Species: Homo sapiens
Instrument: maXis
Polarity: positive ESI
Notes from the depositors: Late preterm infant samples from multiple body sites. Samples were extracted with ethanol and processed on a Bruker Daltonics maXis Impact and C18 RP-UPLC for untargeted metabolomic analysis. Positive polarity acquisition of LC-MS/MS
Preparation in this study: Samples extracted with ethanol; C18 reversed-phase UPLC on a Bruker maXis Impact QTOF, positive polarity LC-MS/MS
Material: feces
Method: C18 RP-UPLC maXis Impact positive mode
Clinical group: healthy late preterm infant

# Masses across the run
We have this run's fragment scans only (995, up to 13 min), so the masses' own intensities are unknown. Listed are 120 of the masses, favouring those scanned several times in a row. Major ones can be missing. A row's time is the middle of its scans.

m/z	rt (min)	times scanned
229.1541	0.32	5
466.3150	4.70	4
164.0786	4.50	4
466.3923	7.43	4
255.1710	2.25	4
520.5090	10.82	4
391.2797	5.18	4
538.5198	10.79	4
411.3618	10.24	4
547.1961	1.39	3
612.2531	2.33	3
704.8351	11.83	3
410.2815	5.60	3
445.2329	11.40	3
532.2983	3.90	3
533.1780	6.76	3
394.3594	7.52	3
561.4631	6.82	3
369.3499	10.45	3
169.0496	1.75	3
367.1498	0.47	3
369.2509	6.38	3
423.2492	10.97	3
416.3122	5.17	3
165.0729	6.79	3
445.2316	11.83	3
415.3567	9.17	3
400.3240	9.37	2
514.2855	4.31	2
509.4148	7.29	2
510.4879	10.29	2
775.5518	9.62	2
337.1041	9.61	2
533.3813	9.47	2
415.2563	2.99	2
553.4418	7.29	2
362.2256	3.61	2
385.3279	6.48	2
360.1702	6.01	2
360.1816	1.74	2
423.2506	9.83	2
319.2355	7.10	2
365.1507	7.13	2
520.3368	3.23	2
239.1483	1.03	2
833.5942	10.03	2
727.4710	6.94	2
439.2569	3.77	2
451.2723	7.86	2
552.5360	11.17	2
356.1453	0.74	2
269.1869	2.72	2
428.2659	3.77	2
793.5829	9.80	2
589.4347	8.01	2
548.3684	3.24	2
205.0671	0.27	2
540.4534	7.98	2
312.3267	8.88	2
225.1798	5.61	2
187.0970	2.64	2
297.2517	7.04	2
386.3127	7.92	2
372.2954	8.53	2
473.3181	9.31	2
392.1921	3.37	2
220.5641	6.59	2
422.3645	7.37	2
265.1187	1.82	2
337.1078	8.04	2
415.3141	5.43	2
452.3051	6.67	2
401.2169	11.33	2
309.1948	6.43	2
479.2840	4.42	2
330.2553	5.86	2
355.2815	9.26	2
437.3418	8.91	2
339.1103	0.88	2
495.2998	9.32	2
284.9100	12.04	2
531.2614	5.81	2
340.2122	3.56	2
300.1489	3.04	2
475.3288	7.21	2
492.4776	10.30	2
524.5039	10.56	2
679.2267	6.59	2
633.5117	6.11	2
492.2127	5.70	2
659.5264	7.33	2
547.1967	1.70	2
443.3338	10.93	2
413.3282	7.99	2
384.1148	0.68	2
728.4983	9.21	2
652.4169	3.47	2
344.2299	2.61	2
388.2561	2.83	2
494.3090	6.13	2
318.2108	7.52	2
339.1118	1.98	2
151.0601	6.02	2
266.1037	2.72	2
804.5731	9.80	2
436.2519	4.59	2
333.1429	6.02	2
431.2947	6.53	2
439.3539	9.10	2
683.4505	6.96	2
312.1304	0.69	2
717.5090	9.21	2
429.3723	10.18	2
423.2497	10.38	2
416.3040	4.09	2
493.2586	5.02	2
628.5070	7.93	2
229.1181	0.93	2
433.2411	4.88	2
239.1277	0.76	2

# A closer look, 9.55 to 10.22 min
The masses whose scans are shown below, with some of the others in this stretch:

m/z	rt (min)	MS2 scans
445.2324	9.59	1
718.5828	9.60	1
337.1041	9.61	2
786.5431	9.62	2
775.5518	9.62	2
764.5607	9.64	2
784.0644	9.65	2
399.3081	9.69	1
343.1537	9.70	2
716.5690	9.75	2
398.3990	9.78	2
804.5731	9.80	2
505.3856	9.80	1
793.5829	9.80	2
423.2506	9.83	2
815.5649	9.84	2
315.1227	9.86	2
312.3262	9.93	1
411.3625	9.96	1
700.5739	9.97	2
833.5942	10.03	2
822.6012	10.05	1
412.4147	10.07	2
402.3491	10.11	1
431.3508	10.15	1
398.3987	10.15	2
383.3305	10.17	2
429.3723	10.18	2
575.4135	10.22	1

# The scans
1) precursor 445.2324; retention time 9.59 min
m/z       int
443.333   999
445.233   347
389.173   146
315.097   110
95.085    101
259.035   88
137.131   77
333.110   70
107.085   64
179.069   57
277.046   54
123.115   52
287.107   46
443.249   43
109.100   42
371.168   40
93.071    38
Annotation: Tentative composition C20H39NaO7P+. Some main peaks are unassigned, so the spectrum may be mixed.

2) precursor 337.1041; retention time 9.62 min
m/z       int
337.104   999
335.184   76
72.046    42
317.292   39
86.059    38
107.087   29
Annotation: Tentative composition C18H18NaO5+. This scan alone may not settle the call.

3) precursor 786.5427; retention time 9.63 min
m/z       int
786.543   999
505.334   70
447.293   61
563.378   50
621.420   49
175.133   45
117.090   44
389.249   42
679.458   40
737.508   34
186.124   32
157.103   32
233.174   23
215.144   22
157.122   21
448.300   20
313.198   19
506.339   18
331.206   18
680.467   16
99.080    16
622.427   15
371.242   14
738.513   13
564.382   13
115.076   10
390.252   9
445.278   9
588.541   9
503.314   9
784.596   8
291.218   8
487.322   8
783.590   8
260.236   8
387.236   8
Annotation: Tentative composition C44H78NNaO7P+. Another ion of the same compound would help confirm this.

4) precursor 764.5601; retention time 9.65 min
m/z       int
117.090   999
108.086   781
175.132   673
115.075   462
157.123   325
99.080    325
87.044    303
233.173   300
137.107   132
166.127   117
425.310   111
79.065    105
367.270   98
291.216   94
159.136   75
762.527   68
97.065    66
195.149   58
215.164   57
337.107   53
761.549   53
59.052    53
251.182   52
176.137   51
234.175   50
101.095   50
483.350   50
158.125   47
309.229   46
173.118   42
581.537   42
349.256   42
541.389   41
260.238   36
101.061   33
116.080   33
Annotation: Tentative composition C44H79NO7P+. This scan alone may not settle the call.
Fragment ions: 483.350: C31H47O4+ | 233.173: C12H25O4+ | 215.164: C12H23O3+ | 175.132: C9H19O3+ | 173.118: C9H17O3+ | 157.123: C9H17O2+ | 117.090: C6H13O2+ | 115.075: C6H11O2+ | 101.095: C6H13O+ | 99.080: C6H11O+ | 97.065: C6H9O+ | 87.044: C4H7O2+

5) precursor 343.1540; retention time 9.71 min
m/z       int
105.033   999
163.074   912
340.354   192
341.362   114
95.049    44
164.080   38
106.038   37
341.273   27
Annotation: Tentatively Di(propylene glycol) dibenzoate, CC(COCC(C)OC(=O)c1ccccc1)OC(=O)c1ccccc1 (C20H22O5, [M+H]+).
Ranked candidates for C20H22O5 [M+H]+: Di(propylene glycol) dibenzoate, CC(COCC(C)OC(=O)c1ccccc1)OC(=O)c1ccccc1 (59%) | 2-(2-benzoyloxypropoxy)propyl benzoate, CC(COC(=O)c1ccccc1)OCC(C)OC(=O)c1ccccc1 (11%) | 3-(3-benzoyloxypropoxy)propyl benzoate, O=C(OCCCOCCCOC(=O)c1ccccc1)c1ccccc1 (10%) | 2-(1-benzoyloxypropan-2-yloxy)propyl benzoate, CC(COC(=O)c1ccccc1)OC(C)COC(=O)c1ccccc1 (9%) | not listed (11%)
Fragment ions: 163.074: C10H11O2+ | 105.033: C7H5O+ | 95.049: C6H7O+

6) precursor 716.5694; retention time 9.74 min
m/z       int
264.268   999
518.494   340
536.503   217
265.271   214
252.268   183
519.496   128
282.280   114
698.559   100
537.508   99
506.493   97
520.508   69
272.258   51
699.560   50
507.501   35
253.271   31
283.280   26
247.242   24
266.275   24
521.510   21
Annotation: Ion C40H78NO9+, likely [M+H]+ of C40H77NO9; structure open.
Fragment ions: 698.559: C40H76NO8+ loss of H2O | 536.503: C34H66NO3+ | 520.508: C34H66NO2+ | 518.494: C34H64NO2+ | 506.493: C33H64NO2+ | 282.280: C18H36NO+ | 272.258: C16H34NO2+ | 264.268: C18H34N+ | 252.268: C17H34N+

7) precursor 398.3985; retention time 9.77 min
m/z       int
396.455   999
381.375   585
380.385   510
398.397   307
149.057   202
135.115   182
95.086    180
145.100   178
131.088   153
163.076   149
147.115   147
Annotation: Tentative composition C25H52NO2+.

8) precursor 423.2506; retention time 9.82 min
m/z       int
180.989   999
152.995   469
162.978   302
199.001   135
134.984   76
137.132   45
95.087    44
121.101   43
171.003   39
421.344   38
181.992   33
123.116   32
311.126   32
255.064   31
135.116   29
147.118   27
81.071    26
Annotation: Ion C20H40O7P+, likely [M+H]+ of C20H39O7P; structure open. This scan alone may not settle the call.
Ranked candidates for C20H39O7P [M+H]+: dibutyl 2-dibutoxyphosphorylbutanedioate, CCCCOC(=O)CC(C(=O)OCCCC)P(=O)(OCCCC)OCCCC (30%) | (1,4-dioctoxy-1,4-dioxobutan-2-yl)phosphonic acid, CCCCCCCCOC(=O)CC(C(=O)OCCCCCCCC)P(=O)(O)O (11%) | not listed (59%)
Fragment ions: 180.989: C4H6O6P+ | 162.978: C4H4O5P+ | 152.995: C3H6O5P+ | 137.132: C10H17+ | 134.984: C3H4O4P+ | 121.101: C9H13+

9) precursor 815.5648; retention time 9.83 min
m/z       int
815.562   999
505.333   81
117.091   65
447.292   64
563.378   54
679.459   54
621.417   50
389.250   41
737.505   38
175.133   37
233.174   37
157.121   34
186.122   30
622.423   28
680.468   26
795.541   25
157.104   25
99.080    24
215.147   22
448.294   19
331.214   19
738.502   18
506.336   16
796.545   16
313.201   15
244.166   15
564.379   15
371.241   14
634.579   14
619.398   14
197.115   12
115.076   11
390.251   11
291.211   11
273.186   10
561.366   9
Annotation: Tentative composition C46H81NaO8P+. Another ion of the same compound would help confirm this.
Fragment ions: 815.562: C46H81NaO8P+ precursor | 737.505: C40H75NaO8P+ loss of C6H6 | 563.378: C31H57NaO5P+ | 273.186: C18H25O2+ | 233.174: C12H25O4+ | 175.133: C9H19O3+ | 157.121: C9H17O2+ | 117.091: C6H13O2+ | 115.076: C6H11O2+ | 99.080: C6H11O+

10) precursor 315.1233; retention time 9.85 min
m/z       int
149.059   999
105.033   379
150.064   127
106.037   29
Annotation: Likely Diethylene glycol dibenzoate, O=C(OCCOCCOC(=O)c1ccccc1)c1ccccc1 or a close isomer (C18H18O5, [M+H]+).
Ranked candidates for C18H18O5 [M+H]+: Diethylene glycol dibenzoate, O=C(OCCOCCOC(=O)c1ccccc1)c1ccccc1 (42%) | not listed (58%)
Fragment ions: 149.059: C9H9O2+ | 105.033: C7H5O+

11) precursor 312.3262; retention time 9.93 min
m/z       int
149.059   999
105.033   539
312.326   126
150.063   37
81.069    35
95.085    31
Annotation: Tentative composition C20H42NO+. The call may need more than this one scan. Some main peaks are unassigned, so the spectrum may be mixed.

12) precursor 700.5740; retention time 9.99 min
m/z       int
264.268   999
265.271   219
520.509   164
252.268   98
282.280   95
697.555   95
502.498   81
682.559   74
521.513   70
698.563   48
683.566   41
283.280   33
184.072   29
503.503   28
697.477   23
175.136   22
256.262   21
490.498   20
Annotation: HexCer 18:1;O2/16:0, C40H77NO8, [M+H]+; hexosylceramide by its class-specific fragments.
Fragment ions: 682.559: C40H76NO7+ loss of H2O | 520.509: C34H66NO2+ | 502.498: C34H64NO+ | 282.280: C18H36NO+ | 264.268: C18H34N+ | 252.268: C17H34N+

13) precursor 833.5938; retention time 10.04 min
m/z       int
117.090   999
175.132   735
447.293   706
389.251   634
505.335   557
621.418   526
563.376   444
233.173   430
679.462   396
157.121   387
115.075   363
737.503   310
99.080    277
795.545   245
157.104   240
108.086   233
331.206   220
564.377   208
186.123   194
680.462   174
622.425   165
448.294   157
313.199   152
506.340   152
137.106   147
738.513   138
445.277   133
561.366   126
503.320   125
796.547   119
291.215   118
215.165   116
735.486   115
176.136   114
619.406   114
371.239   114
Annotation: Formula: undetermined. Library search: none.

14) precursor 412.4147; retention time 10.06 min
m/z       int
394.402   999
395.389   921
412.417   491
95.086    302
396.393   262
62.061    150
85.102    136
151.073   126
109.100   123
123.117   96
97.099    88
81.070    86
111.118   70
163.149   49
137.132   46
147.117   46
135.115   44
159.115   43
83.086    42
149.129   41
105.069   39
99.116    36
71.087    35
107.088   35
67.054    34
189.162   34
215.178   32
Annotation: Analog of Arachidoyl Ethanolamide (CCCCCCCCCCCCCCCCCCCC(=O)NCCO); mass difference +56.0626, +C4H8. (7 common, 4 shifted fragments) Ion C26H54NO2+, neutral C26H53NO2. Probably C4H8 more (longer chain); the site is not known. The link is tentative.
Fragment ions: 412.417: C26H54NO2+ precursor | 395.389: C26H51O2+ loss of NH3 | 394.402: C26H52NO+ loss of H2O | 137.132: C10H17+ | 123.117: C9H15+ | 109.100: C8H13+ | 97.099: C7H13+ | 95.086: C7H11+ | 85.102: C6H13+ | 83.086: C6H11+ | 81.070: C6H9+ | 71.087: C5H11+ | 67.054: C5H7+

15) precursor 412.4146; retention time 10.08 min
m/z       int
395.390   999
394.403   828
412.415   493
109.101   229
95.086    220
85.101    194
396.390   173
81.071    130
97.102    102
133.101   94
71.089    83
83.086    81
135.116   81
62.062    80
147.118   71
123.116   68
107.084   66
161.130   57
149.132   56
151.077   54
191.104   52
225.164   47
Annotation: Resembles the [M+H]+ spectrum of Arachidoyl Ethanolamide (CCCCCCCCCCCCCCCCCCCC(=O)NCCO, m/z 356.3523); the precursor differs by +C4H8. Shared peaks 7, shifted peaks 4. That gives C26H53NO2 ([M+H]+). Likely change: C4H8 more (longer chain). The scaffold is a hypothesis.
Fragment ions: 412.415: C26H54NO2+ precursor | 395.390: C26H51O2+ loss of NH3 | 394.403: C26H52NO+ loss of H2O | 123.116: C9H15+ | 109.101: C8H13+ | 97.102: C7H13+ | 95.086: C7H11+ | 85.101: C6H13+ | 83.086: C6H11+ | 81.071: C6H9+

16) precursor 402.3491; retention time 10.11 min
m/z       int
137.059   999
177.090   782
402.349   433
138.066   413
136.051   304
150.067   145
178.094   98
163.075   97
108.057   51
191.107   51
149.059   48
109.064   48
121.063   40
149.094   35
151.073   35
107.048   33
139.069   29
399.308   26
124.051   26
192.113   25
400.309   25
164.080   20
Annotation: Candidate ion formulas, none certain: C25H44N3O+ 0.22. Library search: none.

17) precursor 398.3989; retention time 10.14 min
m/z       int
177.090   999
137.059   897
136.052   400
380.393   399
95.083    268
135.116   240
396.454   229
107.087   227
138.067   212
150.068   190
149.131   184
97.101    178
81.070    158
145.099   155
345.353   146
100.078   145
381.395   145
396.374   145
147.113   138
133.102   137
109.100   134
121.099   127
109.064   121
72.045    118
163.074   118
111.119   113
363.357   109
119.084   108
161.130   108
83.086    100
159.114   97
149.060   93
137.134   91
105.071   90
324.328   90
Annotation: Tentative composition C25H52NO2+. This scan alone may not settle the call.

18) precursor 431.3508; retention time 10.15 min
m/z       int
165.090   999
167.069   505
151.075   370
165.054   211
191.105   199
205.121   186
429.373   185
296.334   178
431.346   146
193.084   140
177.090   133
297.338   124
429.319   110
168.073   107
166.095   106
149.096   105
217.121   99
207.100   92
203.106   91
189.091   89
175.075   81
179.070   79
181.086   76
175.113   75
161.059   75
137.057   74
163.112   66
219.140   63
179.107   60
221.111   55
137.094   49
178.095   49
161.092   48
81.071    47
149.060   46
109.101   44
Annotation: Tentative composition C28H47O3+. This scan alone may not settle the call.
Ranked candidates for C28H46O3 [M+H]+: CC1=C(C)C2=C(CCC(C)(CCCC(C)CCCC(C)CCCC(C)C)O2)C(=O)C1=O (7%) | CC(=CCC1=C(O)C(C)=C(C)C(=O)C1=O)CCCC(C)CCCC(C)CCCC(C)C (4%) | Cc1c(O)cc2c(c1C)OC(C)(CCCC(C)CCCC(C)CCCC(C)C)CC2=O (3%) | not listed (86%)
Fragment ions: 219.140: C14H19O2+ | 217.121: C14H17O2+ | 207.100: C12H15O3+ | 205.121: C13H17O2+ | 203.106: C13H15O2+ | 193.084: C11H13O3+ | 191.105: C12H15O2+ | 189.091: C12H13O2+ | 181.086: C10H13O3+ | 179.107: C11H15O2+ | 179.070: C10H11O3+ | 177.090: C11H13O2+ | 175.113: C12H15O+ | 175.075: C11H11O2+ | 167.069: C9H11O3+ | 165.090: C10H13O2+ | 165.054: C9H9O3+ | 163.112: C11H15O+ | 161.059: C10H9O2+ | 151.075: C9H11O2+ | 149.096: C10H13O+ | 149.060: C9H9O2+ | 137.094: C9H13O+ | 109.101: C8H13+ | 81.071: C6H9+

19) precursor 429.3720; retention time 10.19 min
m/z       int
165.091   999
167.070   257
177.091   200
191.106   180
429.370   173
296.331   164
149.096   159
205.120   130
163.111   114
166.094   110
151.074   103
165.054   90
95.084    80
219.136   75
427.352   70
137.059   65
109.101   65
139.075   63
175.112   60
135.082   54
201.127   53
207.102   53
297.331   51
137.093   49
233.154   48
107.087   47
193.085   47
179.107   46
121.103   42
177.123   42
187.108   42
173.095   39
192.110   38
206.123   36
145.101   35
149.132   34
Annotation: Tentative composition C29H49O2+.
Fragment ions: 429.370: C29H49O2+ precursor | 233.154: C15H21O2+ | 219.136: C14H19O2+ | 205.120: C13H17O2+ | 201.127: C14H17O+ | 191.106: C12H15O2+ | 179.107: C11H15O2+ | 177.091: C11H13O2+ | 175.112: C12H15O+ | 165.091: C10H13O2+ | 163.111: C11H15O+ | 151.074: C9H11O2+ | 149.096: C10H13O+ | 139.075: C8H11O2+ | 137.059: C8H9O2+ | 135.082: C9H11O+ | 121.103: C9H13+ | 109.101: C8H13+ | 107.087: C8H11+ | 95.084: C7H11+

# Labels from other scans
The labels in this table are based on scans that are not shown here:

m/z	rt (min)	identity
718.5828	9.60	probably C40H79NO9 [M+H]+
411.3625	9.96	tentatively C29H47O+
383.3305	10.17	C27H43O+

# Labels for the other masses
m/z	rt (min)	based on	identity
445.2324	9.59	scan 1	tentatively C20H39NaO7P+ (the spectrum may be mixed)
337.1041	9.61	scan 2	tentatively C18H18NaO5+
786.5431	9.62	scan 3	tentatively C44H78NNaO7P+
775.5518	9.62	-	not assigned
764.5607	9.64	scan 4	tentatively C44H79NO7P+
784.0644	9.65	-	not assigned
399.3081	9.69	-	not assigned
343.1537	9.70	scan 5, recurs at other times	tentatively Di(propylene glycol) dibenzoate, C20H22O5 [M+H]+, usually a lab contaminant (perhaps background, or a peak's tail)
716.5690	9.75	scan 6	probably C40H77NO9 [M+H]+
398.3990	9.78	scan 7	tentatively C25H52NO2+
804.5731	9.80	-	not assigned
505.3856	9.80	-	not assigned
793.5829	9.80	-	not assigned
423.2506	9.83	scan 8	probably C20H39O7P [M+H]+
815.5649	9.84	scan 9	tentatively C46H81NaO8P+
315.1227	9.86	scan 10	likely Diethylene glycol dibenzoate or an isomer, C18H18O5 [M+H]+, usually a lab contaminant
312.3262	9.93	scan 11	tentatively C20H42NO+ (the spectrum may be mixed)
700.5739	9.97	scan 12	HexCer 18:1;O2/16:0, C40H77NO8 [M+H]+
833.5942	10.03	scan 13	not assigned
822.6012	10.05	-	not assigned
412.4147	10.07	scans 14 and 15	probably C26H53NO2 [M+H]+
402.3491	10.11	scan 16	not assigned
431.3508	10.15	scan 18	tentatively C28H47O3+
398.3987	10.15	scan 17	tentatively C25H52NO2+
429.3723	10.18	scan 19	tentatively C29H49O2+
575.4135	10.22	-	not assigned